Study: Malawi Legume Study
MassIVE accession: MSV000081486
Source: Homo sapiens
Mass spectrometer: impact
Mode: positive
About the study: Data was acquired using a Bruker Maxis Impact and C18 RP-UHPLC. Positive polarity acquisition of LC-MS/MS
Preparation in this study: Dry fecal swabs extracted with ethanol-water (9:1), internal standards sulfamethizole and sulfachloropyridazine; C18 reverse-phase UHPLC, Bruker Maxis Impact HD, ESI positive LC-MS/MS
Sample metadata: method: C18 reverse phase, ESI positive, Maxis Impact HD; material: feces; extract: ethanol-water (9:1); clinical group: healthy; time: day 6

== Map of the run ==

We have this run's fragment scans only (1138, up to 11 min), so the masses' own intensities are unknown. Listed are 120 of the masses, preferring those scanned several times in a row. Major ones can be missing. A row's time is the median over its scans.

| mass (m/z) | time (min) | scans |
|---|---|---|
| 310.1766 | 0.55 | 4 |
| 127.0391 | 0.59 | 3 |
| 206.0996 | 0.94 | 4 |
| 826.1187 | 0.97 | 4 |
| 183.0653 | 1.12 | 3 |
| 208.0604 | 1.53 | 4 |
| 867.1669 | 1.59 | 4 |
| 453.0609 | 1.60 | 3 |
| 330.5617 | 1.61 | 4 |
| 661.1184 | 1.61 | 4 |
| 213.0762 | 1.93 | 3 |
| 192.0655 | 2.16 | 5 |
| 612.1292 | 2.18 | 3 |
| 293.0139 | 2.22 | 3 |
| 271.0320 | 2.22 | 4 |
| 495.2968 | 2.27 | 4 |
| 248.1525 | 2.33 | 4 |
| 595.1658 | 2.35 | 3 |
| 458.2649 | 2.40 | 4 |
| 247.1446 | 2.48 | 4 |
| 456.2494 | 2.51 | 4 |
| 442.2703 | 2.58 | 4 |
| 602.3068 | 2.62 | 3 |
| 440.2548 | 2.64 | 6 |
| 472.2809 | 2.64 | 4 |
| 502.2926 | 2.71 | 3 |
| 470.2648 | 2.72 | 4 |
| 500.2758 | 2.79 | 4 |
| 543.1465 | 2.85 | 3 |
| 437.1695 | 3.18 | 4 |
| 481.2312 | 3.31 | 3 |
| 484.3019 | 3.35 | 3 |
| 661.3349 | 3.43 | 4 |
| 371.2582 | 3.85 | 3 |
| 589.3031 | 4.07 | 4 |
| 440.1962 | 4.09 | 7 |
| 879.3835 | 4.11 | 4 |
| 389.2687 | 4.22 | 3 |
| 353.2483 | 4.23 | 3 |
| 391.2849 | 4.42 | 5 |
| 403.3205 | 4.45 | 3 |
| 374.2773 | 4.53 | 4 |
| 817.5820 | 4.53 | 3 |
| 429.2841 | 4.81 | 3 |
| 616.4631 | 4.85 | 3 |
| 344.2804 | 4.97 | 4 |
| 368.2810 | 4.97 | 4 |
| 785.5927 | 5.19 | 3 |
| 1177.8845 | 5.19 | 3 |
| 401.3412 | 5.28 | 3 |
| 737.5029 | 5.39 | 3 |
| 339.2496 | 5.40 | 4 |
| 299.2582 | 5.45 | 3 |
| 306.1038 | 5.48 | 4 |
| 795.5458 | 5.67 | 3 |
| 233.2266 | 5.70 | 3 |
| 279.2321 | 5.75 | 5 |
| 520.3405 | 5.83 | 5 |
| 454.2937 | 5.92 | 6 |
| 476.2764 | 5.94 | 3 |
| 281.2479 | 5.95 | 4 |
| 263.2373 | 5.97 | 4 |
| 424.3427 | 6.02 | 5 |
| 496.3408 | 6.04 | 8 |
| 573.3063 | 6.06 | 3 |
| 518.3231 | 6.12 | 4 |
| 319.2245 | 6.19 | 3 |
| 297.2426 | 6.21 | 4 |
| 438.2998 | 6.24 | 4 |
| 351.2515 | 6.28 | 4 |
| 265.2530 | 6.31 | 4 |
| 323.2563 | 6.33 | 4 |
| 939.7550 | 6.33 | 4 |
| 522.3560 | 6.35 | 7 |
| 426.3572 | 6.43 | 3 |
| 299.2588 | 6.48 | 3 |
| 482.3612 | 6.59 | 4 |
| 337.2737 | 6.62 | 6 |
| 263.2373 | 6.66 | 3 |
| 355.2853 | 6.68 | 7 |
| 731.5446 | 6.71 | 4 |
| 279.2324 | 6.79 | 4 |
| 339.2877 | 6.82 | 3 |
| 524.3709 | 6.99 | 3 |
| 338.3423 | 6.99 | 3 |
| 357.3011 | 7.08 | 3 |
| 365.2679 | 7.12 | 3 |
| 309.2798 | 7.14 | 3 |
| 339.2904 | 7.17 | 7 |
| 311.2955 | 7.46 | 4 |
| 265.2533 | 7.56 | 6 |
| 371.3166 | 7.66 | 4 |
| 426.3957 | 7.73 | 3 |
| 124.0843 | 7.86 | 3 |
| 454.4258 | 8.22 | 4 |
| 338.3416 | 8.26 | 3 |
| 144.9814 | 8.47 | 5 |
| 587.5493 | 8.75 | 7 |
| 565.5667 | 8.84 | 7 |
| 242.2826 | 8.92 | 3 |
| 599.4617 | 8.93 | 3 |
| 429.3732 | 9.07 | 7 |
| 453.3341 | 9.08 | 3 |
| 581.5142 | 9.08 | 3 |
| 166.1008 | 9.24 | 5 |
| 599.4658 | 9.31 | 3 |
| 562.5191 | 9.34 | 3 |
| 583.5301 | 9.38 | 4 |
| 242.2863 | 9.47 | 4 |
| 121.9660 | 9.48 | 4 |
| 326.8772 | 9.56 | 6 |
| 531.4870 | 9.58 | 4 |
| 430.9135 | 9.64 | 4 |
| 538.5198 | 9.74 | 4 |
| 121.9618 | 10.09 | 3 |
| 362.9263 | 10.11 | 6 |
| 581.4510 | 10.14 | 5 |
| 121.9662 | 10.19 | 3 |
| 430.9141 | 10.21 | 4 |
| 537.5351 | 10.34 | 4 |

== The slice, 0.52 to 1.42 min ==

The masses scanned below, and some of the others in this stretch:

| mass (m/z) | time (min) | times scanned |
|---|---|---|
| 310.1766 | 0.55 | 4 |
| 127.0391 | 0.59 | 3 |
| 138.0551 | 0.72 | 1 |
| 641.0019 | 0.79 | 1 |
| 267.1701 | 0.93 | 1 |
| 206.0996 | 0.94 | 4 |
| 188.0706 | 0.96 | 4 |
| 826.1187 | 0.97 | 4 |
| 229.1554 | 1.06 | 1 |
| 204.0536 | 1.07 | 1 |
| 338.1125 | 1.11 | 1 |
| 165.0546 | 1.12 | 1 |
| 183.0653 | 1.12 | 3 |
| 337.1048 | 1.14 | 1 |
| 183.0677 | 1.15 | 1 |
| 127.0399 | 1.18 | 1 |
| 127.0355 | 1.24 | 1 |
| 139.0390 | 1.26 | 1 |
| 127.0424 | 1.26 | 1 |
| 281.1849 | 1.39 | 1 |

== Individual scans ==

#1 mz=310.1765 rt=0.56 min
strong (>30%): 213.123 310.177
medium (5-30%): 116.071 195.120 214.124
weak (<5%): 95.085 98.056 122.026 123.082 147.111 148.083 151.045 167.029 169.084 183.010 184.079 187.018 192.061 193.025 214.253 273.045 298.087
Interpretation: Ion formula probably C15H24N3O4+.
Fragment ions: 310.177: C15H24N3O4+ (precursor); 213.123: C10H17N2O3+; 116.071: C5H10NO2+; 95.085: C7H11+

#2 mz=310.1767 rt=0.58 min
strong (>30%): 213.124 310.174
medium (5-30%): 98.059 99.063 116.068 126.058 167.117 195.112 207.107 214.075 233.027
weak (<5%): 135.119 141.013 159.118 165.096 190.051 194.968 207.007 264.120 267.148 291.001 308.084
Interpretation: Likely formula C15H23N3O4 ([M+H]+, ion C15H24N3O4+).
Fragment ions: 310.174: C15H24N3O4+ (precursor); 213.124: C10H17N2O3+; 195.112: C10H15N2O2+; 167.117: C9H15N2O+
Possible structures for C15H23N3O4 [M+H]+ (probability): Pro-Pro-Pro, O=C(O)C1CCCN1C(=O)C1CCCN1C(=O)C1CCCN1 39%; CC(O)C1C(=O)N2CCCC2C(=O)N2CCCC2C(=O)N1C (in silico) 5%; none of these 56%

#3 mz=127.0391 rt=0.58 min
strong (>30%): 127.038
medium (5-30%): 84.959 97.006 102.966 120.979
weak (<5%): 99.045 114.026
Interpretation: Reads as inorganic or metal-containing ion.

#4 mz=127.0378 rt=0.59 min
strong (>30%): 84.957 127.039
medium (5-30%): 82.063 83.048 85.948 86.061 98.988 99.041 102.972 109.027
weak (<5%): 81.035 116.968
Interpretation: Reads as inorganic or metal-containing ion. This scan alone may not settle the call.

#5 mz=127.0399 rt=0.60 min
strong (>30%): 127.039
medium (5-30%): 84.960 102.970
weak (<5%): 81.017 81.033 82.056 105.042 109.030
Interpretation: Reads as inorganic or metal-containing ion.

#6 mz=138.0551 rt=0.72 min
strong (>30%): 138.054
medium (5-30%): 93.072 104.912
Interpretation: Composition C7H8NO2+; not identified further. This scan alone may not settle the call.

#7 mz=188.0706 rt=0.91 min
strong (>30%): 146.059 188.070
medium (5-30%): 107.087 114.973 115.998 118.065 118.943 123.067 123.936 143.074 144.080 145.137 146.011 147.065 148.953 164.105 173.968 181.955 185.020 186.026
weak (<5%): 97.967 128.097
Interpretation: Composition C11H10NO2+; not identified further.

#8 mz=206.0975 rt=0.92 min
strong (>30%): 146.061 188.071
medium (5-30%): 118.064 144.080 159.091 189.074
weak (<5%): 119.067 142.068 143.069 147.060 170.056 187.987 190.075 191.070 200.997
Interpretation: Ion formula probably C15H12N+. May be an in-source fragment. Some main peaks are unassigned, so the spectrum may be mixed.

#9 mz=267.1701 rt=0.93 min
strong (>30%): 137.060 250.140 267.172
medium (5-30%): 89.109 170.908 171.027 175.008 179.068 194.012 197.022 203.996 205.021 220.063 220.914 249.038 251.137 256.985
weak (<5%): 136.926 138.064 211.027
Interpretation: Likely formula C14H22N2O3 ([M+H]+, ion C14H23N2O3+).

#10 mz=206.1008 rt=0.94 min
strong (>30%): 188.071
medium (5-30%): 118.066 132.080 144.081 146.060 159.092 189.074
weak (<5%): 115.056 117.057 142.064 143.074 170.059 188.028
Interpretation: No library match. No confident formula. By mass alone: 144.081 C10H10N+.

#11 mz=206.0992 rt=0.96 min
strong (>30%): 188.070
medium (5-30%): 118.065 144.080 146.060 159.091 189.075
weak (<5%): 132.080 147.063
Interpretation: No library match. No confident formula. By mass alone: 144.080 C10H10N+, 118.065 C8H8N+.

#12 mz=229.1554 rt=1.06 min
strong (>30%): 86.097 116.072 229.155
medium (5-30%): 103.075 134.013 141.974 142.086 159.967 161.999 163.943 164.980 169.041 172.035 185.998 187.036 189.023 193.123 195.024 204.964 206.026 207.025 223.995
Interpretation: Composition C11H21N2O3+; not identified further. This scan alone may not settle the call.

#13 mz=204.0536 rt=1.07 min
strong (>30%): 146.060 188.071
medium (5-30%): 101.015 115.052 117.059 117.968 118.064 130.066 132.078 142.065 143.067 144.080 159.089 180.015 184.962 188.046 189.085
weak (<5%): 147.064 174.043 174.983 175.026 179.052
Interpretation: Reads as calcium adduct ion (CaC6H14NO4+).

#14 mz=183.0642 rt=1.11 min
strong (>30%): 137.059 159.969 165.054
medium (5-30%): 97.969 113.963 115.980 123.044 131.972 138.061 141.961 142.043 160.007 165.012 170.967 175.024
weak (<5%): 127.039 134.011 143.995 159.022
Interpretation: Likely formula C9H10O4 ([M+H]+, ion C9H11O4+). This scan alone may not settle the call.
Fragment ions: 165.054: C9H9O3+; 137.059: C8H9O2+; 127.039: C6H7O3+; 123.044: C7H7O2+
Possible structures for C9H10O4 [M+H]+ (probability): 3,5-Dihydroxyphenylpropionoic acid, O=C(O)CCc1cc(O)cc(O)c1 21%; Dihydrocaffeic acid, O=C(O)CCc1ccc(O)c(O)c1 15%; 4-Hydroxyphenyllactic acid, CC(O)(C(=O)O)c1ccc(O)cc1 5%; O=C(O)CCc1ccc(O)cc1O 4%; none of these 55%

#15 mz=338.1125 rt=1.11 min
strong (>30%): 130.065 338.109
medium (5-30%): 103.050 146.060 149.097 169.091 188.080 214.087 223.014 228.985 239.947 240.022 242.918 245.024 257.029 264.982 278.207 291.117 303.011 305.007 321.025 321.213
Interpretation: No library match. No confident formula. By mass alone: 149.097 C10H13O+, 130.065 C9H8N+, 103.050 C3H7N2O2+.

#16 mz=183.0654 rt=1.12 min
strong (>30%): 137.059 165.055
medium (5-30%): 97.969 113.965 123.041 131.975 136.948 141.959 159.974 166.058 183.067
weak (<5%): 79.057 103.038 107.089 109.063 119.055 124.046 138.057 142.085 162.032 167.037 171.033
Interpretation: Likely formula C9H10O4 ([M+H]+, ion C9H11O4+). This scan alone may not settle the call.
Fragment ions: 165.055: C9H9O3+; 137.059: C8H9O2+
Possible structures for C9H10O4 [M+H]+ (probability): 3,5-Dihydroxyphenylpropionoic acid, O=C(O)CCc1cc(O)cc(O)c1 23%; Dihydrocaffeic acid, O=C(O)CCc1ccc(O)c(O)c1 17%; 4-Hydroxyphenyllactic acid, CC(O)(C(=O)O)c1ccc(O)cc1 6%; O=C(O)CCc1ccc(O)cc1O 4%; none of these 50%

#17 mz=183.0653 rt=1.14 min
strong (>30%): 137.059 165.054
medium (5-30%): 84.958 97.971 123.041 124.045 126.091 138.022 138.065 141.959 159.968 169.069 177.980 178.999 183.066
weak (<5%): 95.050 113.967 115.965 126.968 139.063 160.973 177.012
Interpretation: Likely formula C9H10O4 ([M+H]+, ion C9H11O4+). This scan alone may not settle the call.
Fragment ions: 183.066: C9H11O4+ (precursor); 165.054: C9H9O3+; 137.059: C8H9O2+

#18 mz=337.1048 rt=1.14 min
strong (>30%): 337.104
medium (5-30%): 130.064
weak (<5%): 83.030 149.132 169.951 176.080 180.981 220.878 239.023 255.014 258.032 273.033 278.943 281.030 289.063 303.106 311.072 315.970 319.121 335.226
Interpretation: Composition C18H18NaO5+; not identified further. Another ion of the same compound would help confirm this.

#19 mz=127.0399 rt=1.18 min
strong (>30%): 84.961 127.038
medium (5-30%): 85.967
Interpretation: Ion formula probably C6H7O3+.

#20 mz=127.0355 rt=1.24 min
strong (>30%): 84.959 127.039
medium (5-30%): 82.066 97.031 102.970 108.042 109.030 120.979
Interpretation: Reads as inorganic or metal-containing ion.

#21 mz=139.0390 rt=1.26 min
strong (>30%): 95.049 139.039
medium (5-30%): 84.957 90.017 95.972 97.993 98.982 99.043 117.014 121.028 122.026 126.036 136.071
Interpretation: Likely formula C7H6O3 ([M+H]+, ion C7H7O3+).

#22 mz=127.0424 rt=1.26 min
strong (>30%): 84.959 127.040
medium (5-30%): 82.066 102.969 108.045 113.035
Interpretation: Reads as inorganic or metal-containing ion. This scan alone may not settle the call.

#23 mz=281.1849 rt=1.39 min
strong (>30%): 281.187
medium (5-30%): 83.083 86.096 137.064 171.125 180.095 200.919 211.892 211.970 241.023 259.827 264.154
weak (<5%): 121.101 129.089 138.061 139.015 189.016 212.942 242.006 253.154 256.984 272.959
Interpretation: Ion formula probably C15H25N2O3+. This scan alone may not settle the call.

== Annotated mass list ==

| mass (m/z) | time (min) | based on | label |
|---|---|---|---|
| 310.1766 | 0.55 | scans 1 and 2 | probably C15H23N3O4 [M+H]+ |
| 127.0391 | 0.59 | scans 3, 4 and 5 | probably an inorganic or metal-containing ion |
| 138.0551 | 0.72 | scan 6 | probably C7H8NO2+ |
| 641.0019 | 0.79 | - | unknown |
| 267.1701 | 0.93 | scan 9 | probably C14H22N2O3 [M+H]+ |
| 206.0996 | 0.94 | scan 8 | tentatively C15H12N+ (the spectrum may be mixed) |
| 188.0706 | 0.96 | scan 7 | probably C11H10NO2+ |
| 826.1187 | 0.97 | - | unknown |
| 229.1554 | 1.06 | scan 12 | probably C11H21N2O3+ |
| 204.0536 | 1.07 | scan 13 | probably a calcium adduct ion |
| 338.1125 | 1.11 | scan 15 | unknown |
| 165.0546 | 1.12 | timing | probably [M+H-H2O]+ of the molecule that gives 183.0653 (C9H10O4) |
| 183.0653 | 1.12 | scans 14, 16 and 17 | probably C9H10O4 [M+H]+ |
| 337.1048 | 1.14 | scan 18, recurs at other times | probably C18H18NaO5+ (perhaps background, or a peak's tail) |
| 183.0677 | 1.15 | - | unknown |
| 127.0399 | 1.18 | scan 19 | tentatively C6H7O3+ |
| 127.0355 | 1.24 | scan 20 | probably an inorganic or metal-containing ion |
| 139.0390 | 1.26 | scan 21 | probably C7H6O3 [M+H]+ |
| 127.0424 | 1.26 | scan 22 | probably an inorganic or metal-containing ion |
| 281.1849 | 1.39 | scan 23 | tentatively C15H25N2O3+ |

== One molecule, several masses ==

- At 1.12 min, 2 masses probably come from one molecule, C9H10O4: 183.0653 [M+H]+ and 165.0546 [M+H-H2O]+.